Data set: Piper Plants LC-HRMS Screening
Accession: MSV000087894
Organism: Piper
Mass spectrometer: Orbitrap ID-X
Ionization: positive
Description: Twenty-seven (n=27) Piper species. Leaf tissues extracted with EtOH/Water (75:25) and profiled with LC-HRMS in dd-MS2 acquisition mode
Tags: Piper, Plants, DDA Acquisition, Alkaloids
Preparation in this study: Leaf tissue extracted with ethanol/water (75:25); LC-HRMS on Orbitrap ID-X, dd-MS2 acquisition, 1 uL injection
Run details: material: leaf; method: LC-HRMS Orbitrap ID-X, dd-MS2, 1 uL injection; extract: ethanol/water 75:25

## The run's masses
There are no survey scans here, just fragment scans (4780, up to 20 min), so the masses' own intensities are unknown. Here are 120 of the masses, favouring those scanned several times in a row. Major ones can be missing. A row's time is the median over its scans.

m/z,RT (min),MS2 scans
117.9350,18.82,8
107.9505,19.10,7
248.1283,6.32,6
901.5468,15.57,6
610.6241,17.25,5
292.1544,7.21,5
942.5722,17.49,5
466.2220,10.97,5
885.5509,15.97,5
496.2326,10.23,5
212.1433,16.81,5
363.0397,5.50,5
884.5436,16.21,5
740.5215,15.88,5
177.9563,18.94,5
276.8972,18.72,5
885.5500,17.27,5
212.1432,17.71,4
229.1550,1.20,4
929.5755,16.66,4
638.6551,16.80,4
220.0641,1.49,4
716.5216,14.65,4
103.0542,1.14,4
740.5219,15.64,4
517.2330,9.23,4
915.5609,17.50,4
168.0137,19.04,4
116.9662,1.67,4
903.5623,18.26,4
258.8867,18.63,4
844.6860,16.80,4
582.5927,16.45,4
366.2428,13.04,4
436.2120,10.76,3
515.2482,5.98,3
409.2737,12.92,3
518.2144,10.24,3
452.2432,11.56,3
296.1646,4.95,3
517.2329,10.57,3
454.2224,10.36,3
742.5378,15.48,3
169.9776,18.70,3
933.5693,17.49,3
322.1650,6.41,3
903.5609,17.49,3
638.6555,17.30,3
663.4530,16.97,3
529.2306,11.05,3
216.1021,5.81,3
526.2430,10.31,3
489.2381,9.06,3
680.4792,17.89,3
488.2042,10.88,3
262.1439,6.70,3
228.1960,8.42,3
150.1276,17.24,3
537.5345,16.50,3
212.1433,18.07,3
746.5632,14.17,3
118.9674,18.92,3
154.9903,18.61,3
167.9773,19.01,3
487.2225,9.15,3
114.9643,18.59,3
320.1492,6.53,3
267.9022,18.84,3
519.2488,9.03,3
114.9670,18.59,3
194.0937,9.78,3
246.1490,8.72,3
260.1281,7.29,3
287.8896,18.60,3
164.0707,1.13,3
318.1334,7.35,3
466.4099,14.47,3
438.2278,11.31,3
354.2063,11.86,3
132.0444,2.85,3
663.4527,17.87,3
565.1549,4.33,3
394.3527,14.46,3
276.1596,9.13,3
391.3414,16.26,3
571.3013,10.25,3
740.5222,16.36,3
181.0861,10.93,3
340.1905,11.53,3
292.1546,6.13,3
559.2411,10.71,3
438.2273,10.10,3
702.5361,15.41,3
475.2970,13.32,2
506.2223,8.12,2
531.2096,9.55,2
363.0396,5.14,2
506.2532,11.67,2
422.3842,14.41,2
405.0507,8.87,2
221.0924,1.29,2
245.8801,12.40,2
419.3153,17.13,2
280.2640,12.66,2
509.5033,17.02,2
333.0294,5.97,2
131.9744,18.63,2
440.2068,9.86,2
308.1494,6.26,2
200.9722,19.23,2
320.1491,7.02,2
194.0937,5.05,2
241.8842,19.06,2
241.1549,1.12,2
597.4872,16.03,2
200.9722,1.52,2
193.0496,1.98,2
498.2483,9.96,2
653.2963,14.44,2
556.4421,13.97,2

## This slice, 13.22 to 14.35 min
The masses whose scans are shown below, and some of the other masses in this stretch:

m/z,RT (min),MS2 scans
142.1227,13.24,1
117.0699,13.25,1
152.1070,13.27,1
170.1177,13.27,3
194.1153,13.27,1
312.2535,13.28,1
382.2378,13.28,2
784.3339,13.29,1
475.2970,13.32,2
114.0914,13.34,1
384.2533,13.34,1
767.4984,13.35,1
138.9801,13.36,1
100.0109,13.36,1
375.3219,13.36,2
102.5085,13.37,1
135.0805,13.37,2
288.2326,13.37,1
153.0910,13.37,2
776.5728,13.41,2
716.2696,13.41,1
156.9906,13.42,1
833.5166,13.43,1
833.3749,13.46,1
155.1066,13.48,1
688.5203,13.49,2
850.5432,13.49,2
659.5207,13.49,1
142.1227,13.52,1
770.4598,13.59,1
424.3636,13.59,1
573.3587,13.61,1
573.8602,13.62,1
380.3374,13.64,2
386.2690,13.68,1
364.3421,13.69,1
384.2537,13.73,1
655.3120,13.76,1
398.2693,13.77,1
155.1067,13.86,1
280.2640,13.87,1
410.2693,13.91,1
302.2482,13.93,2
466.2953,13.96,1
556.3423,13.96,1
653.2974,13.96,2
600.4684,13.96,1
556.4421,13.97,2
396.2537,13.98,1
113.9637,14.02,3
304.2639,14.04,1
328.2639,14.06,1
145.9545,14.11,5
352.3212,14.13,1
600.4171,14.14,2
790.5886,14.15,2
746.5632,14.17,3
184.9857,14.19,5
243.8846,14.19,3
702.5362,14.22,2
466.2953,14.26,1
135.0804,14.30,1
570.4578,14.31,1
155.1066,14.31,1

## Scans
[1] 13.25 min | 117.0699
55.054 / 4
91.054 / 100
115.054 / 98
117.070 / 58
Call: The ion is C9H9+. Confidence 1.00.
Annotated peaks:
  91.054 = C7H7+ loss of C2H2
  117.070 = precursor

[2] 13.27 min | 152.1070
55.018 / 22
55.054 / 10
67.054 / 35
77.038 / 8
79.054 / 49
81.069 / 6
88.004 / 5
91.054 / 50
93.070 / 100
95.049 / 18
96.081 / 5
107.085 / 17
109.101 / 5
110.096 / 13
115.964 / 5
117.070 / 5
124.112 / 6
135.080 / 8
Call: The ion is C9H14NO+. Confidence 1.00.
Annotated peaks:
  55.018 = C3H3O+ loss of C6H11N
  55.054 = C4H7+ loss of C5H7NO
  67.054 = C5H7+ loss of C4H7NO
  77.038 = C6H5+ loss of C3H9NO
  79.054 = C6H7+ loss of C3H7NO
  81.069 = C6H9+ loss of C3H5NO
  91.054 = C7H7+ loss of C2H7NO
  93.070 = C7H9+ loss of C2H5NO
  95.049 = C6H7O+ loss of C3H7N
  96.081 = C6H10N+ loss of C3H4O
  107.085 = C8H11+ loss of CH3NO
  109.101 = C8H13+ loss of HNCO
  110.096 = C7H12N+ loss of C2H2O
  117.070 = C9H9+ loss of H2O + NH3
  124.112 = C8H14N+ loss of CO
  135.080 = C9H11O+ loss of NH3
Candidates for C9H13NO [M+H]+, with the chance of each:
  4-cyclohex-3-en-1-ylazetidin-2-one, O=C1CC(C2CC=CCC2)N1 0.14
  other 0.86

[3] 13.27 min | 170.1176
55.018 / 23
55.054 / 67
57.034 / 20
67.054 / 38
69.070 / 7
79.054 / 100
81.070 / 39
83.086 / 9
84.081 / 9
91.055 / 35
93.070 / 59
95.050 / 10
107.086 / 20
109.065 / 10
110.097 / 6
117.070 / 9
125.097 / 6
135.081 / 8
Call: The ion is C9H16NO2+. Confidence 0.99.
Annotated peaks:
  55.018 = C3H3O+
  55.054 = C4H7+
  57.034 = C3H5O+
  67.054 = C5H7+
  69.070 = C5H9+
  79.054 = C6H7+ loss of C3H9NO2
  81.070 = C6H9+ loss of C3H7NO2
  83.086 = C6H11+ loss of C3H5NO2
  84.081 = C5H10N+ loss of C4H6O2
  91.055 = C7H7+
  93.070 = C7H9+ loss of C2H7NO2
  95.050 = C6H7O+ loss of C3H9NO
  107.086 = C8H11+ loss of CH5NO2
  109.065 = C7H9O+ loss of C2H7NO
  110.097 = C7H12N+ loss of C2H4O2
  117.070 = C9H9+ loss of 2 H2O + NH3
  125.097 = C8H13O+ loss of CH3NO

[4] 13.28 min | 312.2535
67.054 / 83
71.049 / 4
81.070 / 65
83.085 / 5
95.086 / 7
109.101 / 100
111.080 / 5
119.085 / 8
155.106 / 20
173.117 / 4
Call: The ion is C18H34NO3+. Confidence 0.99.
Annotated peaks:
  67.054 = C5H7+
  71.049 = C4H7O+
  81.070 = C6H9+
  83.085 = C6H11+
  95.086 = C7H11+
  109.101 = C8H13+
  111.080 = C7H11O+
  119.085 = C9H11+
  155.106 = C9H15O2+
  173.117 = C9H17O3+

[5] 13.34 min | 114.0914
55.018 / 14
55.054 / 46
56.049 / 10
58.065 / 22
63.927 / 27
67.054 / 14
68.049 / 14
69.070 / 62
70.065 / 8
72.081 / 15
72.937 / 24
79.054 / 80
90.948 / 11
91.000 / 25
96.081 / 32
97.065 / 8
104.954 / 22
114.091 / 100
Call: The ion is C6H12NO+. Confidence 1.00.
Annotated peaks:
  55.018 = C3H3O+ loss of C3H9N
  55.054 = C4H7+ loss of C2H5NO
  56.049 = C3H6N+ loss of C3H6O
  58.065 = C3H8N+ loss of C3H4O
  67.054 = C5H7+ loss of CH5NO
  68.049 = C4H6N+ loss of C2H6O
  69.070 = C5H9+ loss of CH3NO
  70.065 = C4H8N+ loss of C2H4O
  72.081 = C4H10N+ loss of C2H2O
  79.054 = C6H7+ loss of H2O + NH3
  96.081 = C6H10N+ loss of H2O
  97.065 = C6H9O+ loss of NH3
  114.091 = precursor

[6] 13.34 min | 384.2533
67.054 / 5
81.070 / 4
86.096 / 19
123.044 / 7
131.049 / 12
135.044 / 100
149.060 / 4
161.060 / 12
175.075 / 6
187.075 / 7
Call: [M+H]+ of guineensine (C24H33NO3); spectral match. CC(C)CNC(=O)C=CC=CCCCCCCC=Cc1ccc2c(c1)OCO2 Chain isomers are possible. Belongs to Organoheterocyclic compounds / Benzodioxoles.
Annotated peaks:
  67.054 = C5H7+
  81.070 = C6H9+
  86.096 = C5H12N+
  123.044 = C7H7O2+
  131.049 = C9H7O+
  135.044 = C8H7O2+
  149.060 = C9H9O2+
  161.060 = C10H9O2+
  175.075 = C11H11O2+
  187.075 = C12H11O2+

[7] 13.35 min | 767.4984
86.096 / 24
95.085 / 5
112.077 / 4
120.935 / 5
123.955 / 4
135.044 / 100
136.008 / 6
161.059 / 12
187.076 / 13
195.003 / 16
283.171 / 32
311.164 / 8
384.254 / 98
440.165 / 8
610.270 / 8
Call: Elutes with scan 6, and the two masses fit one molecule, C24H33NO3, as [M+H]+ there and [2M+H]+ here. So this ion is probably C48H67N2O6+.
Annotated peaks:
  86.096 = C5H12N+
  95.085 = C7H11+
  135.044 = C8H7O2+
  161.059 = C10H9O2+
  311.164 = C20H23O3+
  384.254 = C27H32N2+•

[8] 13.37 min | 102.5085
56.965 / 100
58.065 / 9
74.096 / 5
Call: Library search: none. Formula: undetermined.

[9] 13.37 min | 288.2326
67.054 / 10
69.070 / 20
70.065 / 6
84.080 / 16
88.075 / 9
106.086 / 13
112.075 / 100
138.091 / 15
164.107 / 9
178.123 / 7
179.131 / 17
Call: Best ion formula, uncertain: C19H30NO+. Confidence 0.74.
Annotated peaks:
  67.054 = C5H7+
  69.070 = C5H9+
  70.065 = C4H8N+
  84.080 = C5H10N+
  88.075 = C4H10NO+
  112.075 = C6H10NO+
  138.091 = C8H12NO+
  164.107 = C10H14NO+
  178.123 = C11H16NO+
  179.131 = C11H17NO+•
Candidates for C19H29NO [M+H]+, with the chance of each:
  CC1CC2C3CCCC3(C)CCC2C2(C)C=CC(=O)NC12 0.06
  8-phenyl-1-piperidin-1-yloctan-1-one, O=C(CCCCCCCc1ccccc1)N1CCCCC1 0.04
  procyclidine, OC(CCN1CCCC1)(c1ccccc1)C1CCCCC1 0.03
  other 0.87

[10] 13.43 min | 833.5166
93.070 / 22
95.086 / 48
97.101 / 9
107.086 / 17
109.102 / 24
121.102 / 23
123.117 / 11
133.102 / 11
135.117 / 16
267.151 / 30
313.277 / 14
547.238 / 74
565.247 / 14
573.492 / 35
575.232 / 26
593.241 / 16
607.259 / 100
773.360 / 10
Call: Best ion formula, uncertain: C43H78O13P+.

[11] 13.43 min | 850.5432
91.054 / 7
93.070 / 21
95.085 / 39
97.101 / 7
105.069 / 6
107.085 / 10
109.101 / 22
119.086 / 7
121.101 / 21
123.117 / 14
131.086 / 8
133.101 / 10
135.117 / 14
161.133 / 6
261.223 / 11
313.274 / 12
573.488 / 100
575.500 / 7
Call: Fragments are those of a phosphatidylinositol. Mass fits PI 34:3, C43H77O13P, as [M+NH4]+. Only the total of carbons and double bonds is known.
Annotated peaks:
  91.054 = C7H7+
  93.070 = C7H9+
  95.085 = C7H11+
  97.101 = C7H13+
  105.069 = C8H9+
  107.085 = C8H11+
  109.101 = C8H13+
  119.086 = C9H11+
  121.101 = C9H13+
  123.117 = C9H15+
  131.086 = C10H11+
  133.101 = C10H13+
  135.117 = C10H15+
  313.274 = C19H37O3+
  573.488 = C37H65O4+

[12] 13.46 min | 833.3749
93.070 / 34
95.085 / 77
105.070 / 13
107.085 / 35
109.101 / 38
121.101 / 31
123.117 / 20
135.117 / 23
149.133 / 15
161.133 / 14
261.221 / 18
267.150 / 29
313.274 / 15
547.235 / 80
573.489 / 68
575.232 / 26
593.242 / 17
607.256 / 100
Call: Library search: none. Formula: undetermined. Low-mass fragments fit 161.133 C12H17+, 135.117 C10H15+, 123.117 C9H15+, 121.101 C9H13+, 109.101 C8H13+, 107.085 C8H11+, 105.070 C8H9+, 95.085 C7H11+, 93.070 C7H9+.

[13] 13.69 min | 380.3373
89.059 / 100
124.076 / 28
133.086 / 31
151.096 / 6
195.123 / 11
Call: The ion is C20H46NO5+. Confidence 0.99. Likely class: Organooxygen compounds.
Annotated peaks:
  151.096 = C6H15O4+
  195.123 = C8H19O5+

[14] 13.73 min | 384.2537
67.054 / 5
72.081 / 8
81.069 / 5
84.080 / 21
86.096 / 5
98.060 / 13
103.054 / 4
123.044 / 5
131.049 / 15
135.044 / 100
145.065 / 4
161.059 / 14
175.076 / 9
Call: C24H34NO3+; most likely C24H33NO3 as [M+H]+. No structure assigned. Confidence 0.96.
Annotated peaks:
  67.054 = C5H7+
  72.081 = C4H10N+
  81.069 = C6H9+
  84.080 = C5H10N+
  86.096 = C5H12N+
  98.060 = C5H8NO+
  103.054 = C8H7+
  123.044 = C7H7O2+
  131.049 = C9H7O+
  135.044 = C8H7O2+
  145.065 = C10H9O+
  161.059 = C10H9O2+
  175.076 = C11H11O2+
Candidates for C24H33NO3 [M+H]+, with the chance of each:
  O=C(C=CCCCCCCCCC=Cc1ccc2c(c1)OCO2)N1CCCC1 (in silico) 0.16
  other 0.84

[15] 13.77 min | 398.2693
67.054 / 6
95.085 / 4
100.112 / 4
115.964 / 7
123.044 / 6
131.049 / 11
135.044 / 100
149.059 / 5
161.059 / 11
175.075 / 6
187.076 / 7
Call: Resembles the [M+H]+ spectrum of guineensine (CC(C)CNC(=O)C=CC=CCCCCCCC=Cc1ccc2c(c1)OCO2, m/z 384.2533); the precursor differs by +CH2. (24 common, 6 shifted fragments) Likely C25H35NO3, observed as [M+H]+. Most simply one more CH2 (methylated form or homolog), position undetermined. The formula is firmer than the structure.
Annotated peaks:
  67.054 = C5H7+
  95.085 = C7H11+
  100.112 = C6H14N+
  123.044 = C7H7O2+
  131.049 = C9H7O+
  135.044 = C8H7O2+
  149.059 = C9H9O2+
  161.059 = C10H9O2+
  175.075 = C11H11O2+
  187.076 = C12H11O2+

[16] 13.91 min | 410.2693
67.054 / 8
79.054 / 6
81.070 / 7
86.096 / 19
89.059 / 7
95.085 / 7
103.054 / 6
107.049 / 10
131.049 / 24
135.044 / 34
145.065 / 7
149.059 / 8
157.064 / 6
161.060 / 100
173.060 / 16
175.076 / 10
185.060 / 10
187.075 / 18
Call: Level 3: related to the [M+H]+ ion of guineensine, CC(C)CNC(=O)C=CC=CCCCCCCC=Cc1ccc2c(c1)OCO2, with +C2H2 (+26.0157 Da). (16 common, 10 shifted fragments) Ion C26H36NO3+, neutral C26H35NO3. The scaffold is a hypothesis.
Annotated peaks:
  67.054 = C5H7+
  79.054 = C6H7+
  81.070 = C6H9+
  86.096 = C5H12N+
  95.085 = C7H11+
  103.054 = C8H7+
  107.049 = C7H7O+
  131.049 = C9H7O+
  135.044 = C8H7O2+
  145.065 = C10H9O+
  149.059 = C9H9O2+
  157.064 = C11H9O+
  161.060 = C10H9O2+
  173.060 = C11H9O2+
  175.076 = C11H11O2+
  185.060 = C12H9O2+
  187.075 = C12H11O2+

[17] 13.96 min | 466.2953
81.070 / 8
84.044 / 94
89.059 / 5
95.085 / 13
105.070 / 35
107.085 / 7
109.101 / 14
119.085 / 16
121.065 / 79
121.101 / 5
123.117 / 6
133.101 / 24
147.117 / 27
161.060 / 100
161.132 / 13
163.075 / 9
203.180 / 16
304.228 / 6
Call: Best ion formula, uncertain: C29H40NO4+. Confidence 0.53.
Annotated peaks:
  81.070 = C6H9+
  84.044 = C4H6NO+
  95.085 = C7H11+
  105.070 = C8H9+
  107.085 = C8H11+
  109.101 = C8H13+
  119.085 = C9H11+
  121.065 = C8H9O+
  121.101 = C9H13+
  123.117 = C9H15+
  133.101 = C10H13+
  147.117 = C11H15+
  161.060 = C10H9O2+
  161.132 = C12H17+
  163.075 = C10H11O2+
  203.180 = C15H23+

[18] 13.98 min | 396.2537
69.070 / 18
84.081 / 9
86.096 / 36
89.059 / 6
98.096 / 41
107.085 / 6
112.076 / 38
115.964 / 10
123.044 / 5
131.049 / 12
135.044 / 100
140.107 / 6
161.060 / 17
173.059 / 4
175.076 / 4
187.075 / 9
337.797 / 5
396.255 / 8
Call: [M+H]+ of C25H33NO3. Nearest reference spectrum Piperchabamide c, O=C(C=CC=CCCCCCCC=Cc1ccc2c(c1)OCO2)N1CCCCC1; the fit is partial, so an isomer is as likely. Branching and double-bond position are not determined by this spectrum. Belongs to Benzodioxoles.
Annotated peaks:
  69.070 = C5H9+
  84.081 = C5H10N+
  86.096 = C5H12N+
  98.096 = C6H12N+
  107.085 = C8H11+
  112.076 = C6H10NO+
  123.044 = C7H7O2+
  131.049 = C9H7O+
  135.044 = C8H7O2+
  140.107 = C8H14NO+
  161.060 = C10H9O2+
  173.059 = C11H9O2+
  175.076 = C11H11O2+
  187.075 = C12H11O2+
  396.255 = precursor

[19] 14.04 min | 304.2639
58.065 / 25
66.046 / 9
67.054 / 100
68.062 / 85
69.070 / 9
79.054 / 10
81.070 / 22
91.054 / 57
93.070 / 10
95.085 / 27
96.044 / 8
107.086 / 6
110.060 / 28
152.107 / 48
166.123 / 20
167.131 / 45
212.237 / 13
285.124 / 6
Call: Best ion formula, uncertain: C20H34NO+. Confidence 0.73.
Annotated peaks:
  58.065 = C3H8N+
  67.054 = C5H7+
  69.070 = C5H9+
  79.054 = C6H7+
  81.070 = C6H9+
  91.054 = C7H7+
  93.070 = C7H9+
  95.085 = C7H11+
  96.044 = C5H6NO+
  107.086 = C8H11+
  110.060 = C6H8NO+
  152.107 = C9H14NO+
  166.123 = C10H16NO+
  212.237 = C14H30N+ loss of C6H4O

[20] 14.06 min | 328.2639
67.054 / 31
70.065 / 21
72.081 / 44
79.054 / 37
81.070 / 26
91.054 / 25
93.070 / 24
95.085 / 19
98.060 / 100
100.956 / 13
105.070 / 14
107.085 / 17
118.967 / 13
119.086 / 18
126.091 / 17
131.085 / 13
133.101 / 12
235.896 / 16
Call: A weak lead: FA 18:5 amide of pyrrolidine, C22H33NO, [M+H]+. Confidence 0.69.
Annotated peaks:
  67.054 = C5H7+
  70.065 = C4H8N+
  72.081 = C4H10N+
  79.054 = C6H7+
  81.070 = C6H9+
  91.054 = C7H7+
  93.070 = C7H9+
  95.085 = C7H11+
  98.060 = C5H8NO+
  105.070 = C8H9+
  107.085 = C8H11+
  119.086 = C9H11+
  126.091 = C7H12NO+
  131.085 = C10H11+
  133.101 = C10H13+

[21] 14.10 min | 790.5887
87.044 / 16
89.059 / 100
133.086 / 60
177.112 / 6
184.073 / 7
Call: Best ion formula, uncertain: C39H84NO14+. Confidence 0.58.
Annotated peaks:
  87.044 = C4H7O2+
  89.059 = C4H9O2+
  133.086 = C6H13O3+
  177.112 = C8H17O4+
Candidates for C39H80O14 [M+NH4]+, with the chance of each:
  CCCCCCCCCCCCCOCCOCCOCCOCCOCCOCCOCCOCCOCCOCCOCCOCCOCCO 0.47
  other 0.53

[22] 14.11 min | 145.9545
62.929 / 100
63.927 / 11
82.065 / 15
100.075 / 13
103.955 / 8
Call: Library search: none. Formula: undetermined.

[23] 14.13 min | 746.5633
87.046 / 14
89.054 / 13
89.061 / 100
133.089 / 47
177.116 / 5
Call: Best ion formula, uncertain: C37H80NO13+. Some main peaks are unassigned, so the spectrum may be mixed.

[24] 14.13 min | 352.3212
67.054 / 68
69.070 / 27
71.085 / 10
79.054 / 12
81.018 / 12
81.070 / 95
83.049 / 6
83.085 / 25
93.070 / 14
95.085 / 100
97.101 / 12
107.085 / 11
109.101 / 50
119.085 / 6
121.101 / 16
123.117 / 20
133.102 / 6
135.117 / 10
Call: C22H42NO2+; most likely C22H38O2 as [M+NH4]+. No structure assigned. Confidence 0.87. Likely class: Fatty Acyls.
Annotated peaks:
  67.054 = C5H7+
  69.070 = C5H9+
  71.085 = C5H11+
  79.054 = C6H7+
  81.070 = C6H9+
  83.049 = C5H7O+
  83.085 = C6H11+
  93.070 = C7H9+
  95.085 = C7H11+
  97.101 = C7H13+
  107.085 = C8H11+
  109.101 = C8H13+
  119.085 = C9H11+
  121.101 = C9H13+
  123.117 = C9H15+
  133.102 = C10H13+
  135.117 = C10H15+

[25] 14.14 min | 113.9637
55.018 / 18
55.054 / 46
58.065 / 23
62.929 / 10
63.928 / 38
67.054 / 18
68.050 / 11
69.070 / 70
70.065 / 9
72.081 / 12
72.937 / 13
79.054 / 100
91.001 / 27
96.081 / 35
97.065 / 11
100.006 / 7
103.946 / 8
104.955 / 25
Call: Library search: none. Formula: undetermined.

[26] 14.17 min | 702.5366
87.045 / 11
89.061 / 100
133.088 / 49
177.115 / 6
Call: Best ion formula, uncertain: C35H76NO12+.

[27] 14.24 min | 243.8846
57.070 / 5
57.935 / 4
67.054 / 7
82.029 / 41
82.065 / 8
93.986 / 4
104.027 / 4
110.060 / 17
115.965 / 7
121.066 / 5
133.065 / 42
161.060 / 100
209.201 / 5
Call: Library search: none. Formula: undetermined.

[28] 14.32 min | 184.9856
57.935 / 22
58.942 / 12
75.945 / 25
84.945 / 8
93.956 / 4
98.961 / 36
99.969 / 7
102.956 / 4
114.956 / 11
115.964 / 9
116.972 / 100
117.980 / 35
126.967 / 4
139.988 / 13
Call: Reads as inorganic or metal-containing ion. Confidence 0.80.

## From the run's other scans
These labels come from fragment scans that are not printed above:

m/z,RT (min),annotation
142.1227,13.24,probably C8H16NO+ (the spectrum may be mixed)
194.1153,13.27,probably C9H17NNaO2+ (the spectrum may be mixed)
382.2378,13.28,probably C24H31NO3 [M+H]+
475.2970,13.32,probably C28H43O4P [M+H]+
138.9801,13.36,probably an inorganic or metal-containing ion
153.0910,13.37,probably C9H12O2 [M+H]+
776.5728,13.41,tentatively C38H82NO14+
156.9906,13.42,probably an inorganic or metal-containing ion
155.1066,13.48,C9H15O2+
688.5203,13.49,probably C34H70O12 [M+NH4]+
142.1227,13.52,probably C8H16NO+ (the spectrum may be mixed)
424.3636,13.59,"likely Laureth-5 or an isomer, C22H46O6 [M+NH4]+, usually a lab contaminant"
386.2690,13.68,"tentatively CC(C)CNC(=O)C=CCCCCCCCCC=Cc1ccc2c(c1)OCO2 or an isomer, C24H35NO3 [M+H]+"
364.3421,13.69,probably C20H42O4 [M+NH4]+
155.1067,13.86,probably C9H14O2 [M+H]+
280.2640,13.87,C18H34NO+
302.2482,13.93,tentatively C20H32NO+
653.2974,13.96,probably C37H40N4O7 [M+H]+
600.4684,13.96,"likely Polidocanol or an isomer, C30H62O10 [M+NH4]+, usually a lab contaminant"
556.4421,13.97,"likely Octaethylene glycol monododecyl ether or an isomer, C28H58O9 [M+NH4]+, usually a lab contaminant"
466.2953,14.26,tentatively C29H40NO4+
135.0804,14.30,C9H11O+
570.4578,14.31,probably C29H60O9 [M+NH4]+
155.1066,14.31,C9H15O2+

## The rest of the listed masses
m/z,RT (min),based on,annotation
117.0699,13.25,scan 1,C9H9+
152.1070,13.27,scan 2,C9H14NO+
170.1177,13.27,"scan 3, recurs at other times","C9H16NO2+ (perhaps background, or a peak's tail)"
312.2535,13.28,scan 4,C18H34NO3+
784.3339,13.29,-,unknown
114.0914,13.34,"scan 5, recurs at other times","C6H12NO+ (perhaps background, or a peak's tail)"
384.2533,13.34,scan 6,"putatively guineensine or an isomer, C24H33NO3 [M+H]+"
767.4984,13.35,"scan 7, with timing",probably [2M+H]+ of the molecule that gives 384.2533 (putatively guineensine or an isomer)
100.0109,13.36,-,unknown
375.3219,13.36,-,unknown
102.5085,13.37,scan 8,unknown
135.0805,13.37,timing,probably [M+H-H2O]+ of the molecule that gives 153.0910 (C9H12O2)
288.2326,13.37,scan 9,tentatively C19H30NO+
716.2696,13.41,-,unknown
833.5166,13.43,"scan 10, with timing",probably [M+H]+ of the molecule that gives 850.5432 (PI 34:3)
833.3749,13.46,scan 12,unknown
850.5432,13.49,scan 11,"PI 34:3, C43H77O13P [M+NH4]+"
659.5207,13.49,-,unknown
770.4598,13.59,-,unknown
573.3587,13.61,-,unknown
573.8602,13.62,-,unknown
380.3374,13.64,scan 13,C20H46NO5+
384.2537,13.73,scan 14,probably C24H33NO3 [M+H]+
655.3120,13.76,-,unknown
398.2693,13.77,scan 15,probably C25H35NO3 [M+H]+
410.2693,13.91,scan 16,probably C26H35NO3 [M+H]+
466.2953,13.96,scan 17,tentatively C29H40NO4+
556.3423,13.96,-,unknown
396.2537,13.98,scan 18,"tentatively Piperchabamide c or an isomer, C25H33NO3 [M+H]+"
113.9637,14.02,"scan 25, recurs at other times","unknown (perhaps background, or a peak's tail)"
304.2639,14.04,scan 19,tentatively C20H34NO+
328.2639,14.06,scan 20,"tentatively FA 18:5 amide of pyrrolidine, C22H33NO [M+H]+"
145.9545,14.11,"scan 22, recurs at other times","unknown (perhaps background, or a peak's tail)"
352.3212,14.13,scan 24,probably C22H38O2 [M+NH4]+
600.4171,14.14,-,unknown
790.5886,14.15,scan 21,tentatively C39H84NO14+
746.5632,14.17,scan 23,tentatively C37H80NO13+ (the spectrum may be mixed)
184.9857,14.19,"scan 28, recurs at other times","probably an inorganic or metal-containing ion (perhaps background, or a peak's tail)"
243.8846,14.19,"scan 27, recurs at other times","unknown (perhaps background, or a peak's tail)"
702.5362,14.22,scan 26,tentatively C35H76NO12+

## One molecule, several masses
- At 13.34 min, 2 masses probably come from one molecule, putatively guineensine or an isomer (C24H33NO3): 384.2533 [M+H]+ and 767.4984 [2M+H]+.
- At 13.37 min, 2 masses probably come from one molecule, C9H12O2: 153.0910 [M+H]+ and 135.0805 [M+H-H2O]+.
- At 13.49 min, 2 masses probably come from one molecule, PI 34:3 (C43H77O13P): 850.5432 [M+NH4]+ and 833.5166 [M+H]+.